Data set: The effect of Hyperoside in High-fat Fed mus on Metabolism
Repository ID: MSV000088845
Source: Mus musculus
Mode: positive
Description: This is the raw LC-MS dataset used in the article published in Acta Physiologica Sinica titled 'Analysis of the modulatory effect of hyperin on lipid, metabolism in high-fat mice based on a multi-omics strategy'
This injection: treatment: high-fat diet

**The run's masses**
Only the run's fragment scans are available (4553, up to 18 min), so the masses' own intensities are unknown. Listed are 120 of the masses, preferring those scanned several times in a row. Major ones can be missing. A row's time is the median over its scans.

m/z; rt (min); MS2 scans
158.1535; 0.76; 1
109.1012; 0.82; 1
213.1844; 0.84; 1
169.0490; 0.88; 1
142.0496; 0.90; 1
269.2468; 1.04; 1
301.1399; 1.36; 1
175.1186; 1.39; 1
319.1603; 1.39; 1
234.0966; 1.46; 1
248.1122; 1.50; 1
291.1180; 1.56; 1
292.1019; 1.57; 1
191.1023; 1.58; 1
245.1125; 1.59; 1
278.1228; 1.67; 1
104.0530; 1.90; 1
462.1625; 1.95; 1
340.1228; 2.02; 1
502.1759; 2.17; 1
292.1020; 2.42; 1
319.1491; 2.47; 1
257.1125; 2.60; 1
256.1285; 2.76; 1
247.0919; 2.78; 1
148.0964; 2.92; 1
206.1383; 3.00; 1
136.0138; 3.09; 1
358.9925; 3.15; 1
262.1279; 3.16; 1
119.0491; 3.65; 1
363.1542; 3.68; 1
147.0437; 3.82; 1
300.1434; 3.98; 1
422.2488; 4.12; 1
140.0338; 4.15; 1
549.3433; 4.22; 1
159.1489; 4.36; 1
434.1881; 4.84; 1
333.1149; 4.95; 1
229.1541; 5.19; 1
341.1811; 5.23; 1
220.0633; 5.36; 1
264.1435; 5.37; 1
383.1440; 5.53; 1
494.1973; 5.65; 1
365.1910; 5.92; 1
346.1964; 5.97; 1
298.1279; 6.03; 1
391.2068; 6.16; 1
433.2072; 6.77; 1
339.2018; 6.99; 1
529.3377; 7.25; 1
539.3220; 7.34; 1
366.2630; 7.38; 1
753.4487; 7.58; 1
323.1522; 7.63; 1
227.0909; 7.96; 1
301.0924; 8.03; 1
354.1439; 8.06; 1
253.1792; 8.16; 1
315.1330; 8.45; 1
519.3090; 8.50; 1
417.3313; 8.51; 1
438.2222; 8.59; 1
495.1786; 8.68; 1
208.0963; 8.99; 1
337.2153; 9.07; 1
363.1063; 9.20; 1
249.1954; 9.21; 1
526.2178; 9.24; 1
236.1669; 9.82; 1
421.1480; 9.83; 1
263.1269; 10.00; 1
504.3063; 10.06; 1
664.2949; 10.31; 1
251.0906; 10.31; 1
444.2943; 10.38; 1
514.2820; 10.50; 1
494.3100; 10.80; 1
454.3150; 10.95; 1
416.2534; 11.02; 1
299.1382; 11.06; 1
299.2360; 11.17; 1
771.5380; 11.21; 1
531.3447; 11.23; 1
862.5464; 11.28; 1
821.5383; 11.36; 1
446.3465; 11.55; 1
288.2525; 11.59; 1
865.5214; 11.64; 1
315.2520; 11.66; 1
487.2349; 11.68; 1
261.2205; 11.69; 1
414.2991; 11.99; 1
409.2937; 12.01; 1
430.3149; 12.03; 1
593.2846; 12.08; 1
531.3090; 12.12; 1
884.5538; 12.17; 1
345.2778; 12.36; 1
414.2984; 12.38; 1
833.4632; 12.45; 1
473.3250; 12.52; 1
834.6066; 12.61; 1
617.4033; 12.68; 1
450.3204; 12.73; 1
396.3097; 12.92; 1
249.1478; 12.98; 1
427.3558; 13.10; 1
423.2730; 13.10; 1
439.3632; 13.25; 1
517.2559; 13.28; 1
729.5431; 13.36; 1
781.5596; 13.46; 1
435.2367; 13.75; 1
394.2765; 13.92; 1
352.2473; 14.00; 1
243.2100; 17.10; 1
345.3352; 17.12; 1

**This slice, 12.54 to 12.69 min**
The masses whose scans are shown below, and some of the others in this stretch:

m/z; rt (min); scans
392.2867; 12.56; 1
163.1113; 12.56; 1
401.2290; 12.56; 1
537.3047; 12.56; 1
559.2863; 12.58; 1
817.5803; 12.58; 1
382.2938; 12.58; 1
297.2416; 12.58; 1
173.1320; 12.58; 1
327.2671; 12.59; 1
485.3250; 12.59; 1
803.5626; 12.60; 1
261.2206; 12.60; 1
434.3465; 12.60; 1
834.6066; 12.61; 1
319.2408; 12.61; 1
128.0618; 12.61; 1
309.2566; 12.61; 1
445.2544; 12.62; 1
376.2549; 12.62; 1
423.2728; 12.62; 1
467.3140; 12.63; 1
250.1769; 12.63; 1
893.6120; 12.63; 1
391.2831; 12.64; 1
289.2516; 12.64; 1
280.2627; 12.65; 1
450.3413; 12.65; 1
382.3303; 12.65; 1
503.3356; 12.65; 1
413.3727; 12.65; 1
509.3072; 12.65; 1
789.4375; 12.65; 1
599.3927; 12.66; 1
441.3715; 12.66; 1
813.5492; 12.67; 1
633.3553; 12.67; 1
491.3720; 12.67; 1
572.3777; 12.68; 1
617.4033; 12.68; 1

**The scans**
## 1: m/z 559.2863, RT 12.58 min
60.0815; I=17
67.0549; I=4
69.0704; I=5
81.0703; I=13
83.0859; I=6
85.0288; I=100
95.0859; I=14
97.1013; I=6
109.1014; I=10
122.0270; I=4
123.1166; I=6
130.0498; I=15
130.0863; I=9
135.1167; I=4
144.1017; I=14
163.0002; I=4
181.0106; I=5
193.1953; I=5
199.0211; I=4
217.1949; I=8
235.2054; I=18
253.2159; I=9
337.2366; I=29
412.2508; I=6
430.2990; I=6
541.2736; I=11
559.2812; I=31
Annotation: The ion is C29H44NaO9+. Another ion of the same compound would help confirm this.
Peak assignments: m/z 559.2812 C29H44NaO9+ (precursor); m/z 337.2366 C20H33O4+; m/z 253.2159 C16H29O2+; m/z 235.2054 C16H27O+; m/z 217.1949 C16H25+; m/z 199.0211 C6H8NaO6+; m/z 193.1953 C14H25+; m/z 181.0106 C6H6NaO5+; m/z 163.0002 C6H4NaO4+; m/z 135.1167 C10H15+; m/z 123.1166 C9H15+; m/z 109.1014 C8H13+; m/z 97.1013 C7H13+; m/z 95.0859 C7H11+; m/z 85.0288 C4H5O2+; m/z 83.0859 C6H11+; m/z 81.0703 C6H9+; m/z 69.0704 C5H9+; m/z 67.0549 C5H7+

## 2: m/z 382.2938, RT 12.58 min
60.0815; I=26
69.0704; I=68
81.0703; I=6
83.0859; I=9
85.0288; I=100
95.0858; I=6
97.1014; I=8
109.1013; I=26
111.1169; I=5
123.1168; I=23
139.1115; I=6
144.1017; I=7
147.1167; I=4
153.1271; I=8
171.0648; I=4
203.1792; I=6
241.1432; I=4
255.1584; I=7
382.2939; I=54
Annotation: The ion is C22H40NO4+.
Peak assignments: m/z 382.2939 C22H40NO4+ (precursor); m/z 255.1584 C14H23O4+; m/z 241.1432 C13H21O4+; m/z 203.1792 C15H23+; m/z 171.0648 C8H11O4+; m/z 153.1271 C10H17O+; m/z 147.1167 C11H15+; m/z 144.1017 C7H14NO2+; m/z 139.1115 C9H15O+; m/z 123.1168 C9H15+; m/z 111.1169 C8H15+; m/z 109.1013 C8H13+; m/z 97.1014 C7H13+; m/z 95.0858 C7H11+; m/z 85.0288 C4H5O2+; m/z 83.0859 C6H11+; m/z 81.0703 C6H9+; m/z 69.0704 C5H9+; m/z 60.0815 C3H10N+

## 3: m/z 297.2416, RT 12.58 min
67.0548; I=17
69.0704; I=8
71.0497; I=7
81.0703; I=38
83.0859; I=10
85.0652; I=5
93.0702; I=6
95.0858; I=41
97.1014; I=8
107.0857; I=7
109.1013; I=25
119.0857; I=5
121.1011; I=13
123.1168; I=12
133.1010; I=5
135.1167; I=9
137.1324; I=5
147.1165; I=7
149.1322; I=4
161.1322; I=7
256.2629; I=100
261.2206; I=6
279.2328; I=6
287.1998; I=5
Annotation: The ion is C18H33O3+.
Peak assignments: m/z 261.2206 C18H29O+ (loss of 2 H2O); m/z 161.1322 C12H17+; m/z 149.1322 C11H17+; m/z 147.1165 C11H15+; m/z 137.1324 C10H17+; m/z 135.1167 C10H15+; m/z 133.1010 C10H13+; m/z 123.1168 C9H15+; m/z 121.1011 C9H13+; m/z 119.0857 C9H11+; m/z 109.1013 C8H13+; m/z 107.0857 C8H11+; m/z 97.1014 C7H13+; m/z 95.0858 C7H11+; m/z 93.0702 C7H9+; m/z 85.0652 C5H9O+; m/z 83.0859 C6H11+; m/z 81.0703 C6H9+; m/z 71.0497 C4H7O+; m/z 69.0704 C5H9+; m/z 67.0548 C5H7+

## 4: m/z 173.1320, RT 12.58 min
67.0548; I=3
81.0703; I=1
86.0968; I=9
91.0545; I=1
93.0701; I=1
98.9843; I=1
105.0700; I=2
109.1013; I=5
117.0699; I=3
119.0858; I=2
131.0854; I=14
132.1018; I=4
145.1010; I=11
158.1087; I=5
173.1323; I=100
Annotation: Losses from the precursor: C2H4 to 145.1010, C3H6 to 131.0854, C4H8 to 117.0699, C5H8 to 105.0700. By mass alone: 145.1010 C11H13+, 131.0854 C10H11+, 119.0858 C9H11+, 117.0699 C9H9+, 109.1013 C8H13+, 105.0700 C8H9+, 93.0701 C7H9+, 91.0545 C7H7+, 81.0703 C6H9+.

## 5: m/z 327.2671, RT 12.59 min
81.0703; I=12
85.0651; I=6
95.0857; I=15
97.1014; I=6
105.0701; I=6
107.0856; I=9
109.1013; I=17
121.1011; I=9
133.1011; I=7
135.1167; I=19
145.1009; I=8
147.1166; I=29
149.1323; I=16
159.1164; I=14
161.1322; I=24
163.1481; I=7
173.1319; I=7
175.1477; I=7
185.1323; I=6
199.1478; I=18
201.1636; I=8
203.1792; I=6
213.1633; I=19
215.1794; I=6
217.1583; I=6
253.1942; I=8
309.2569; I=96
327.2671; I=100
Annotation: Level 3: related to the [M+H-2H2O]+ ion of Lithocholic acid, CC(CCC(=O)O)C1CCC2C3CCC4CC(O)CCC4(C)C3CCC12C, with -CH2 (-14.0157 Da). (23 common, 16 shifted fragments) That gives C23H35O+. The scaffold is a hypothesis.
Peak assignments: m/z 327.2671 C23H35O+ (precursor); m/z 309.2569 C23H33+ (loss of H2O); m/z 253.1942 C19H25+ (loss of C4H10O); m/z 217.1583 C15H21O+; m/z 215.1794 C16H23+; m/z 213.1633 C16H21+; m/z 203.1792 C15H23+; m/z 201.1636 C15H21+; m/z 199.1478 C15H19+; m/z 185.1323 C14H17+; m/z 175.1477 C13H19+; m/z 173.1319 C13H17+; m/z 163.1481 C12H19+; m/z 161.1322 C12H17+; m/z 159.1164 C12H15+; m/z 149.1323 C11H17+; m/z 147.1166 C11H15+; m/z 145.1009 C11H13+; m/z 135.1167 C10H15+; m/z 133.1011 C10H13+; m/z 121.1011 C9H13+; m/z 109.1013 C8H13+; m/z 107.0856 C8H11+; m/z 105.0701 C8H9+; m/z 95.0857 C7H11+; m/z 85.0651 C5H9O+; m/z 81.0703 C6H9+

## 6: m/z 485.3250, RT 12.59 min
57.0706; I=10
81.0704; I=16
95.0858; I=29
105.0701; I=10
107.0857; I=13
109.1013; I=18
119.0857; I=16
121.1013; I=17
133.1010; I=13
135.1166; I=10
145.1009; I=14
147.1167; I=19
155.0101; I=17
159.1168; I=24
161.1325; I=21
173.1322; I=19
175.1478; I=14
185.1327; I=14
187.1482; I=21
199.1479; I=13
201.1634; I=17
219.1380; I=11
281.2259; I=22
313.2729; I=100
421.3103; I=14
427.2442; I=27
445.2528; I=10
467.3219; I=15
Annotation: The ion is C30H45O5+. Class: Prenol lipids.
Peak assignments: m/z 421.3103 C29H41O2+ (loss of CH2O2 + H2O); m/z 313.2729 C19H37O3+; m/z 281.2259 C21H29+; m/z 219.1380 C14H19O2+; m/z 201.1634 C15H21+; m/z 199.1479 C15H19+; m/z 187.1482 C14H19+; m/z 185.1327 C14H17+; m/z 175.1478 C13H19+; m/z 173.1322 C13H17+; m/z 161.1325 C12H17+; m/z 159.1168 C12H15+; m/z 147.1167 C11H15+; m/z 145.1009 C11H13+; m/z 135.1166 C10H15+; m/z 133.1010 C10H13+; m/z 121.1013 C9H13+; m/z 119.0857 C9H11+; m/z 109.1013 C8H13+; m/z 107.0857 C8H11+; m/z 105.0701 C8H9+; m/z 95.0858 C7H11+; m/z 81.0704 C6H9+; m/z 57.0706 C4H9+

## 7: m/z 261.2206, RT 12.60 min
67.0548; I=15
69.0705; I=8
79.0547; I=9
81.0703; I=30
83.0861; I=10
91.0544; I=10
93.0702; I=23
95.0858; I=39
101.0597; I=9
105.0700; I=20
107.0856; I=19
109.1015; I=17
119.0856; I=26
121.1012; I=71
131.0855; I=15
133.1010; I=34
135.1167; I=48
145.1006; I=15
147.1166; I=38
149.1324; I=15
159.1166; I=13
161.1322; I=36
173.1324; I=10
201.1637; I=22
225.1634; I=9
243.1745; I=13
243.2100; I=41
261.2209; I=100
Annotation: A weak lead: FA 18:3, C18H30O2, [M+H-H2O]+.
Peak assignments: m/z 261.2209 C18H29O+ (precursor); m/z 243.2100 C18H27+ (loss of H2O); m/z 201.1637 C15H21+ (loss of C3H8O); m/z 173.1324 C13H17+ (loss of C5H12O); m/z 161.1322 C12H17+; m/z 159.1166 C12H15+; m/z 149.1324 C11H17+; m/z 147.1166 C11H15+; m/z 145.1006 C11H13+; m/z 135.1167 C10H15+; m/z 133.1010 C10H13+; m/z 131.0855 C10H11+; m/z 121.1012 C9H13+; m/z 119.0856 C9H11+; m/z 109.1015 C8H13+; m/z 107.0856 C8H11+; m/z 105.0700 C8H9+; m/z 95.0858 C7H11+; m/z 93.0702 C7H9+; m/z 91.0544 C7H7+; m/z 83.0861 C6H11+; m/z 81.0703 C6H9+; m/z 79.0547 C6H7+; m/z 69.0705 C5H9+; m/z 67.0548 C5H7+

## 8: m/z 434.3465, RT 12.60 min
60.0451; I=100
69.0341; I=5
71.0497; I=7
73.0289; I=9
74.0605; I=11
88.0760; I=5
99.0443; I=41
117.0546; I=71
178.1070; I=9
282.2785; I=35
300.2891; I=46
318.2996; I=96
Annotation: Tentative composition C23H48NO6+.
Peak assignments: m/z 318.2996 C18H40NO3+; m/z 300.2891 C18H38NO2+; m/z 282.2785 C18H36NO+; m/z 178.1070 C7H16NO4+; m/z 117.0546 C5H9O3+; m/z 99.0443 C5H7O2+; m/z 88.0760 C4H10NO+; m/z 74.0605 C3H8NO+; m/z 73.0289 C3H5O2+; m/z 71.0497 C4H7O+; m/z 69.0341 C4H5O+; m/z 60.0451 C2H6NO+

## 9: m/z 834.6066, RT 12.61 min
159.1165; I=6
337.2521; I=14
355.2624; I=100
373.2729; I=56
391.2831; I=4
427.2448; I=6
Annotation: Tentative composition C48H84NO10+.
Peak assignments: m/z 391.2831 C24H39O4+; m/z 373.2729 C24H37O3+; m/z 355.2624 C24H35O2+; m/z 337.2521 C24H33O+; m/z 159.1165 C12H15+

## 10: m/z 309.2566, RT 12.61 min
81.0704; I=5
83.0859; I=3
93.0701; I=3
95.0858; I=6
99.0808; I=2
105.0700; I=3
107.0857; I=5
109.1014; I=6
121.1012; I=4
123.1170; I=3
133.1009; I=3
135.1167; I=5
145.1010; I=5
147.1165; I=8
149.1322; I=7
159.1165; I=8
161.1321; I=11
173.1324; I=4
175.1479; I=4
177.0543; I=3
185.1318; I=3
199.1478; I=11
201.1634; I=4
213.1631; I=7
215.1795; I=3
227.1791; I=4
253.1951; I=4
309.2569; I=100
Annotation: The ion is C23H33+. Another ion of the same compound would help confirm this.
Peak assignments: m/z 309.2569 C23H33+ (precursor); m/z 253.1951 C19H25+ (loss of C4H8); m/z 227.1791 C17H23+ (loss of C6H10); m/z 215.1795 C16H23+ (loss of C7H10); m/z 213.1631 C16H21+ (loss of C7H12); m/z 201.1634 C15H21+; m/z 199.1478 C15H19+; m/z 185.1318 C14H17+; m/z 175.1479 C13H19+; m/z 173.1324 C13H17+; m/z 161.1321 C12H17+; m/z 159.1165 C12H15+; m/z 149.1322 C11H17+; m/z 147.1165 C11H15+; m/z 145.1010 C11H13+; m/z 135.1167 C10H15+; m/z 133.1009 C10H13+; m/z 123.1170 C9H15+; m/z 121.1012 C9H13+; m/z 109.1014 C8H13+; m/z 107.0857 C8H11+; m/z 105.0700 C8H9+; m/z 95.0858 C7H11+; m/z 93.0701 C7H9+; m/z 83.0859 C6H11+; m/z 81.0704 C6H9+

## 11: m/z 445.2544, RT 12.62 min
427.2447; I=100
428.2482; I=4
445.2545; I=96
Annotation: Likely formula C24H38O6 ([M+Na]+, ion C24H38NaO6+).
Peak assignments: m/z 445.2545 C24H38NaO6+ (precursor); m/z 427.2447 C24H36NaO5+ (loss of H2O)

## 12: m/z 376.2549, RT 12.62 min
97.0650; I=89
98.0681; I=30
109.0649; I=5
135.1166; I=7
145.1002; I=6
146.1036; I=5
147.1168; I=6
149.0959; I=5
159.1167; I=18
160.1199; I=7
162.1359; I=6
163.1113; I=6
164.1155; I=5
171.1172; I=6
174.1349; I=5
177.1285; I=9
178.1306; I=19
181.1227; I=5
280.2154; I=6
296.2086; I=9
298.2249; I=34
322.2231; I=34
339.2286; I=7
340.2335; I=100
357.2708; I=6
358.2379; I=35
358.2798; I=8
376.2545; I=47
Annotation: Losses from the precursor: 2 H2O to 340.2335, 3 H2O to 322.2231. By mass alone: 174.1349 C6H16N5O+, 171.1172 C13H15+, 163.1113 C11H15O+, 159.1167 C12H15+, 149.0959 C10H13O+, 147.1168 C11H15+, 135.1166 C10H15+, 109.0649 C7H9O+, 97.0650 C6H9O+.

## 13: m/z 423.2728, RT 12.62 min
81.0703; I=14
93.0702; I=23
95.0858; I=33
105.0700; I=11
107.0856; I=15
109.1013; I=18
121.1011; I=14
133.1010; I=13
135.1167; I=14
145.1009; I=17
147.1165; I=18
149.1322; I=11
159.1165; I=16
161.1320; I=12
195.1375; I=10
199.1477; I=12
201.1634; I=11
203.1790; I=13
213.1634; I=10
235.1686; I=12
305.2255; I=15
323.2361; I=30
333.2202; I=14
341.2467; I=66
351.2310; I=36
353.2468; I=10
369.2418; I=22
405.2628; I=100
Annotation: Appears at about the same time as scan 11, and the two masses fit one molecule, C24H38O6, as [M+Na]+ there and [M+H]+ here. The ion is then C24H39O6+.
Peak assignments: m/z 405.2628 C24H37O5+ (loss of H2O); m/z 369.2418 C24H33O3+ (loss of 3 H2O); m/z 351.2310 C24H31O2+; m/z 341.2467 C23H33O2+; m/z 213.1634 C16H21+; m/z 201.1634 C15H21+; m/z 199.1477 C15H19+; m/z 195.1375 C12H19O2+; m/z 161.1320 C12H17+; m/z 159.1165 C12H15+; m/z 149.1322 C11H17+; m/z 147.1165 C11H15+; m/z 145.1009 C11H13+; m/z 135.1167 C10H15+; m/z 133.1010 C10H13+; m/z 121.1011 C9H13+; m/z 109.1013 C8H13+; m/z 107.0856 C8H11+; m/z 105.0700 C8H9+; m/z 95.0858 C7H11+; m/z 93.0702 C7H9+; m/z 81.0703 C6H9+

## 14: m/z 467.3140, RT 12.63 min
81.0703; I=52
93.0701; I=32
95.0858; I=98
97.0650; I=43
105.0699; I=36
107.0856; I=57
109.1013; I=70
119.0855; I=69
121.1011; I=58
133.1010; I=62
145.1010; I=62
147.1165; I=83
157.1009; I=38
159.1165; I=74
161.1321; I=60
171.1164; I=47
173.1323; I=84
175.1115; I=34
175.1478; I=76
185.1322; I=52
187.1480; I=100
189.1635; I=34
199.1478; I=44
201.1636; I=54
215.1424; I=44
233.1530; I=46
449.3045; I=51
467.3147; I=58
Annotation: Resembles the [M+H-H2O]+ spectrum of Asiatic Acid (CC1CCC2(C(=O)O)CCC3(C)C(=CCC4C5(C)CC(O)C(O)C(C)(CO)C5CCC43C)C2C1C, m/z 471.3469); the precursor differs by -H4. 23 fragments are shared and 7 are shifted. Ion formula C30H43O4+. Treat the relationship as a lead only.
Peak assignments: m/z 467.3147 C30H43O4+ (precursor); m/z 449.3045 C30H41O3+ (loss of H2O); m/z 215.1424 C15H19O+; m/z 201.1636 C15H21+; m/z 199.1478 C15H19+; m/z 189.1635 C14H21+; m/z 187.1480 C14H19+; m/z 185.1322 C14H17+; m/z 175.1478 C13H19+; m/z 173.1323 C13H17+; m/z 171.1164 C13H15+; m/z 161.1321 C12H17+; m/z 159.1165 C12H15+; m/z 157.1009 C12H13+; m/z 147.1165 C11H15+; m/z 145.1010 C11H13+; m/z 133.1010 C10H13+; m/z 121.1011 C9H13+; m/z 119.0855 C9H11+; m/z 109.1013 C8H13+; m/z 107.0856 C8H11+; m/z 105.0699 C8H9+; m/z 95.0858 C7H11+; m/z 93.0701 C7H9+; m/z 81.0703 C6H9+

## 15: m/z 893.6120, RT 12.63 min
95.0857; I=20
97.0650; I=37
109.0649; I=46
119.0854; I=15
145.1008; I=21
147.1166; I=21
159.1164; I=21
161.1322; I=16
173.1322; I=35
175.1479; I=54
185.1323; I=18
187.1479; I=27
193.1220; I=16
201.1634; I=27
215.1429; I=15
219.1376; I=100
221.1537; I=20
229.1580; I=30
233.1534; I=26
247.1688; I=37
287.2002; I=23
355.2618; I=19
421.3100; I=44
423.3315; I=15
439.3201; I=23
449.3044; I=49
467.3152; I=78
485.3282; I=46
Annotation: Tentative composition C54H85O10+.
Peak assignments: m/z 467.3152 C30H43O4+; m/z 449.3044 C30H41O3+; m/z 439.3201 C29H43O3+; m/z 423.3315 C22H47O7+; m/z 421.3100 C29H41O2+; m/z 355.2618 C24H35O2+; m/z 287.2002 C19H27O2+; m/z 247.1688 C16H23O2+; m/z 233.1534 C15H21O2+; m/z 229.1580 C16H21O+; m/z 221.1537 C14H21O2+; m/z 219.1376 C14H19O2+; m/z 215.1429 C15H19O+; m/z 201.1634 C15H21+; m/z 193.1220 C12H17O2+; m/z 187.1479 C14H19+; m/z 185.1323 C14H17+; m/z 175.1479 C13H19+; m/z 173.1322 C13H17+; m/z 161.1322 C12H17+; m/z 159.1164 C12H15+; m/z 147.1166 C11H15+; m/z 145.1008 C11H13+; m/z 119.0854 C9H11+; m/z 109.0649 C7H9O+; m/z 97.0650 C6H9O+; m/z 95.0857 C7H11+

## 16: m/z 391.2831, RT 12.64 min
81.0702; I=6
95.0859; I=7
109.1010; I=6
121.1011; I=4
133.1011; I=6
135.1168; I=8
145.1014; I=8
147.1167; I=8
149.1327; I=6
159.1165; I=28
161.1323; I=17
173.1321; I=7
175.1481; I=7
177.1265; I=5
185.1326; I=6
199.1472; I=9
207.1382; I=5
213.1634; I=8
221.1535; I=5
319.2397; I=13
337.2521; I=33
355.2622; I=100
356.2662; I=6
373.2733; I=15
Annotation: Likely formula C24H38O4 ([M+H]+, ion C24H39O4+). Class: Steroids and steroid derivatives.
Structure candidates for C24H38O4 [M+H]+, most likely first: CC(CCC(=O)O)C1CCC2C3CC(=O)C4CC(O)CCC4(C)C3CCC12C, p=0.09; 3beta,7beta-Dihydroxychol-5-en-24-oic Acid, CC(CCC(=O)O)C1CCC2C3C(O)C=C4CC(O)CCC4(C)C3CCC12C, p=0.05; other, p=0.86
Peak assignments: m/z 373.2733 C24H37O3+ (loss of H2O); m/z 355.2622 C24H35O2+ (loss of 2 H2O); m/z 337.2521 C24H33O+ (loss of 3 H2O); m/z 221.1535 C14H21O2+; m/z 213.1634 C16H21+; m/z 207.1382 C13H19O2+; m/z 199.1472 C15H19+; m/z 185.1326 C14H17+; m/z 177.1265 C12H17O+; m/z 175.1481 C13H19+; m/z 173.1321 C13H17+; m/z 161.1323 C12H17+; m/z 159.1165 C12H15+; m/z 149.1327 C11H17+; m/z 147.1167 C11H15+; m/z 145.1014 C11H13+; m/z 135.1168 C10H15+; m/z 133.1011 C10H13+; m/z 121.1011 C9H13+; m/z 109.1010 C8H13+; m/z 95.0859 C7H11+; m/z 81.0702 C6H9+

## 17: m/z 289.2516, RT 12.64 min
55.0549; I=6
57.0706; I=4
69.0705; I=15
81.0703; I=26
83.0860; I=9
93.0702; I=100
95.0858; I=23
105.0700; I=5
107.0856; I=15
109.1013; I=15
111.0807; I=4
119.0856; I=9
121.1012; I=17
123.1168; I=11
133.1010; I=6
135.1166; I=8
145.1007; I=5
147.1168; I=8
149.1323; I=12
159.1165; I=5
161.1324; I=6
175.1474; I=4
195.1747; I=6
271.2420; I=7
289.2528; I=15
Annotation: The ion is C20H33O+. Class: Prenol lipids.
Peak assignments: m/z 289.2528 C20H33O+ (precursor); m/z 271.2420 C20H31+ (loss of H2O); m/z 195.1747 C13H23O+ (loss of C7H10); m/z 175.1474 C13H19+; m/z 161.1324 C12H17+; m/z 159.1165 C12H15+; m/z 149.1323 C11H17+; m/z 147.1168 C11H15+; m/z 145.1007 C11H13+; m/z 135.1166 C10H15+; m/z 133.1010 C10H13+; m/z 123.1168 C9H15+; m/z 121.1012 C9H13+; m/z 119.0856 C9H11+; m/z 111.0807 C7H11O+; m/z 109.1013 C8H13+; m/z 107.0856 C8H11+; m/z 105.0700 C8H9+; m/z 95.0858 C7H11+; m/z 93.0702 C7H9+; m/z 83.0860 C6H11+; m/z 81.0703 C6H9+; m/z 69.0705 C5H9+; m/z 57.0706 C4H9+; m/z 55.0549 C4H7+

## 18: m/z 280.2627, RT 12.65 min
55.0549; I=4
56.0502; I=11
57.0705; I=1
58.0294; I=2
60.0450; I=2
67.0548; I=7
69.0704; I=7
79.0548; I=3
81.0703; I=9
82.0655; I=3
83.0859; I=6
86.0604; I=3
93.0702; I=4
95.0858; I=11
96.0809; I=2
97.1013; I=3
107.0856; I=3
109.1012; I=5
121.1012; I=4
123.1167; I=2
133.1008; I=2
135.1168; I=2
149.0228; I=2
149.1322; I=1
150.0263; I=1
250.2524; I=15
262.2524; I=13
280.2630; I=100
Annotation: The ion is C18H34NO+.
Peak assignments: m/z 280.2630 C18H34NO+ (precursor); m/z 262.2524 C18H32N+ (loss of H2O); m/z 250.2524 C17H32N+ (loss of CH2O); m/z 149.1322 C11H17+; m/z 135.1168 C10H15+; m/z 133.1008 C10H13+; m/z 123.1167 C9H15+; m/z 121.1012 C9H13+; m/z 109.1012 C8H13+; m/z 107.0856 C8H11+; m/z 97.1013 C7H13+; m/z 96.0809 C6H10N+; m/z 95.0858 C7H11+; m/z 93.0702 C7H9+; m/z 86.0604 C4H8NO+; m/z 83.0859 C6H11+; m/z 82.0655 C5H8N+; m/z 81.0703 C6H9+; m/z 79.0548 C6H7+; m/z 69.0704 C5H9+; m/z 67.0548 C5H7+; m/z 60.0450 C2H6NO+; m/z 58.0294 C2H4NO+; m/z 57.0705 C4H9+; m/z 56.0502 C3H6N+; m/z 55.0549 C4H7+

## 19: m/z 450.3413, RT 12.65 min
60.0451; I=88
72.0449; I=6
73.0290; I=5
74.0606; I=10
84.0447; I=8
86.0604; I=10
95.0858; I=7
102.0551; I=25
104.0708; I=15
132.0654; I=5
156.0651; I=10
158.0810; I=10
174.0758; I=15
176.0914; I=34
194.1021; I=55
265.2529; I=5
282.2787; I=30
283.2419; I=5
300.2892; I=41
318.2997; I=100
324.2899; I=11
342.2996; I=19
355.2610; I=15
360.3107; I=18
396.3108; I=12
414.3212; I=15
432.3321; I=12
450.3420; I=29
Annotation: Likely formula C23H47NO7 ([M+H]+, ion C23H48NO7+).
Structure candidates for C23H47NO7 [M+H]+, most likely first: CCCCCCCCCCCCCCC(O)C(O)C(N)COC1OCC(O)C(O)C1O, p=0.12; CCCCCCCCCCCCCCC(O)C(O)C(CO)NC1OCC(O)C(O)C1O (in silico), p=0.05; other, p=0.83
Peak assignments: m/z 450.3420 C23H48NO7+ (precursor); m/z 432.3321 C23H46NO6+ (loss of H2O); m/z 414.3212 C23H44NO5+ (loss of 2 H2O); m/z 396.3108 C23H42NO4+ (loss of 3 H2O); m/z 360.3107 C20H42NO4+ (loss of C3H6O3); m/z 342.2996 C20H40NO3+; m/z 324.2899 C20H38NO2+; m/z 318.2997 C18H40NO3+; m/z 300.2892 C18H38NO2+; m/z 282.2787 C18H36NO+; m/z 194.1021 C7H16NO5+; m/z 176.0914 C7H14NO4+; m/z 174.0758 C7H12NO4+; m/z 158.0810 C7H12NO3+; m/z 156.0651 C7H10NO3+; m/z 132.0654 C5H10NO3+; m/z 104.0708 C4H10NO2+; m/z 102.0551 C4H8NO2+; m/z 95.0858 C7H11+; m/z 86.0604 C4H8NO+; m/z 84.0447 C4H6NO+; m/z 74.0606 C3H8NO+; m/z 73.0290 C3H5O2+; m/z 72.0449 C3H6NO+; m/z 60.0451 C2H6NO+

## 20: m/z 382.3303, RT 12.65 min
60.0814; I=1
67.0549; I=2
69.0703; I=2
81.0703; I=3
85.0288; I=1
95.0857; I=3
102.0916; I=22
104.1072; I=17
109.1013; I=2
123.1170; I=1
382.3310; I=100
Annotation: The ion is C23H44NO3+. Class: Fatty Acyls.
Peak assignments: m/z 382.3310 C23H44NO3+ (precursor); m/z 123.1170 C9H15+; m/z 109.1013 C8H13+; m/z 104.1072 C5H14NO+; m/z 102.0916 C5H12NO+; m/z 95.0857 C7H11+; m/z 85.0288 C4H5O2+; m/z 81.0703 C6H9+; m/z 69.0703 C5H9+; m/z 67.0549 C5H7+; m/z 60.0814 C3H10N+

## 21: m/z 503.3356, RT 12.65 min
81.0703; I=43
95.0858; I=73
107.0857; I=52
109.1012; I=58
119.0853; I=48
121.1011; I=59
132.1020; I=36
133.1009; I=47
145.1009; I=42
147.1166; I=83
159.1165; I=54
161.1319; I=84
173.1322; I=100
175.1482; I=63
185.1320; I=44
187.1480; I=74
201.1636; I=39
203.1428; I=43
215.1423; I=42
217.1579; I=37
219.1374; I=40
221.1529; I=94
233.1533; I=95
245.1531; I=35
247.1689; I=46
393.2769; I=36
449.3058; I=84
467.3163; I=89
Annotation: Losses from the precursor: 2 H2O to 467.3163, 3 H2O to 449.3058. By mass alone: 173.1322 C13H17+, 161.1319 C12H17+, 159.1165 C12H15+, 147.1166 C11H15+, 145.1009 C11H13+, 133.1009 C10H13+, 132.1020 C6H14NO2+, 121.1011 C9H13+, 119.0853 C9H11+, 109.1012 C8H13+, 107.0857 C8H11+, 95.0858 C7H11+, 81.0703 C6H9+.

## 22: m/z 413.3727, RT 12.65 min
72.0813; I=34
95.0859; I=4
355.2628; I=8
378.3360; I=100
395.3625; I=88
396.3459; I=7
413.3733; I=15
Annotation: Likely formula C24H48N2O3 ([M+H]+, ion C24H49N2O3+).
Peak assignments: m/z 413.3733 C24H49N2O3+ (precursor); m/z 396.3459 C24H46NO3+ (loss of NH3); m/z 395.3625 C24H47N2O2+ (loss of H2O); m/z 378.3360 C24H44NO2+ (loss of H2O + NH3); m/z 95.0859 C7H11+; m/z 72.0813 C4H10N+

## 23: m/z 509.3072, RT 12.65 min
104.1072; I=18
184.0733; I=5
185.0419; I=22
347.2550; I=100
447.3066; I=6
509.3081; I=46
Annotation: Likely formula C26H46O8 ([M+Na]+, ion C26H46NaO8+).
Peak assignments: m/z 509.3081 C26H46NaO8+ (precursor); m/z 447.3066 C25H44NaO5+ (loss of CH2O3); m/z 347.2550 C20H36NaO3+; m/z 185.0419 C6H10NaO5+

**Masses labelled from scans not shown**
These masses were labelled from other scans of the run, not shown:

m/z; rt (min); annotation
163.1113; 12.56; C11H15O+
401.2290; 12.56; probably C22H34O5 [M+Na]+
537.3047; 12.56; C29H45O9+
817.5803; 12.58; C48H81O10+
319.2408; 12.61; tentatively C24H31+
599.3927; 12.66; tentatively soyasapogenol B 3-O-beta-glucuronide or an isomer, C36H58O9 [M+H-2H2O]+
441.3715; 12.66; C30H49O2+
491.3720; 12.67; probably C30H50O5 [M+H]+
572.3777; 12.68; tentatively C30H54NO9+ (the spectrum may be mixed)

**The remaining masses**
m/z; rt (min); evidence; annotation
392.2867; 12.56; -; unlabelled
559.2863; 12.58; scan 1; probably C29H44NaO9+
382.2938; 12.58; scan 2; C22H40NO4+
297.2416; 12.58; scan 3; C18H33O3+
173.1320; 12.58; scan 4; unlabelled
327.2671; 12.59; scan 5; C23H35O+
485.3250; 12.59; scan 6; C30H45O5+
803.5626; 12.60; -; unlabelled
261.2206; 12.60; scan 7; tentatively FA 18:3, C18H30O2 [M+H-H2O]+
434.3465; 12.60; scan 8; tentatively C23H48NO6+
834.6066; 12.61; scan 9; tentatively C48H84NO10+
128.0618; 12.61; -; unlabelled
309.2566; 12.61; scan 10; probably C23H33+
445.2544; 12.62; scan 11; probably C24H38O6 [M+Na]+
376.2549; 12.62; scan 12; unlabelled
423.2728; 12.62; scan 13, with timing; probably [M+H]+ of the molecule that gives 445.2544 (C24H38O6)
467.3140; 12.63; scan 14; C30H43O4+
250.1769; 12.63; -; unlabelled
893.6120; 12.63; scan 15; tentatively C54H85O10+
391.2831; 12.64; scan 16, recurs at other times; probably C24H38O4 [M+H]+ (perhaps background, or a peak's tail)
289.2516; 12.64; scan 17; C20H33O+
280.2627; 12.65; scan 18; C18H34NO+
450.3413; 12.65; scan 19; probably C23H47NO7 [M+H]+
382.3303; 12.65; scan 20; C23H44NO3+
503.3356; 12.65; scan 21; unlabelled
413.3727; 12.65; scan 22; probably C24H48N2O3 [M+H]+
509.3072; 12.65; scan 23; probably C26H46O8 [M+Na]+
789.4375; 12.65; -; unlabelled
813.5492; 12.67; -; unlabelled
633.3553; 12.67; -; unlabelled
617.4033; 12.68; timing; probably [M+H-H2O]+ of the molecule that gives 599.3927 (tentatively soyasapogenol B 3-O-beta-glucuronide or an isomer)

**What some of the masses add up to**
- At 12.62 min, 2 masses probably come from one molecule, C24H38O6: 445.2544 [M+Na]+ and 423.2728 [M+H]+.
- At 12.66 min, 2 masses probably come from one molecule, tentatively soyasapogenol B 3-O-beta-glucuronide or an isomer (C36H58O9): 599.3927 [M+H-2H2O]+ and 617.4033 [M+H-H2O]+.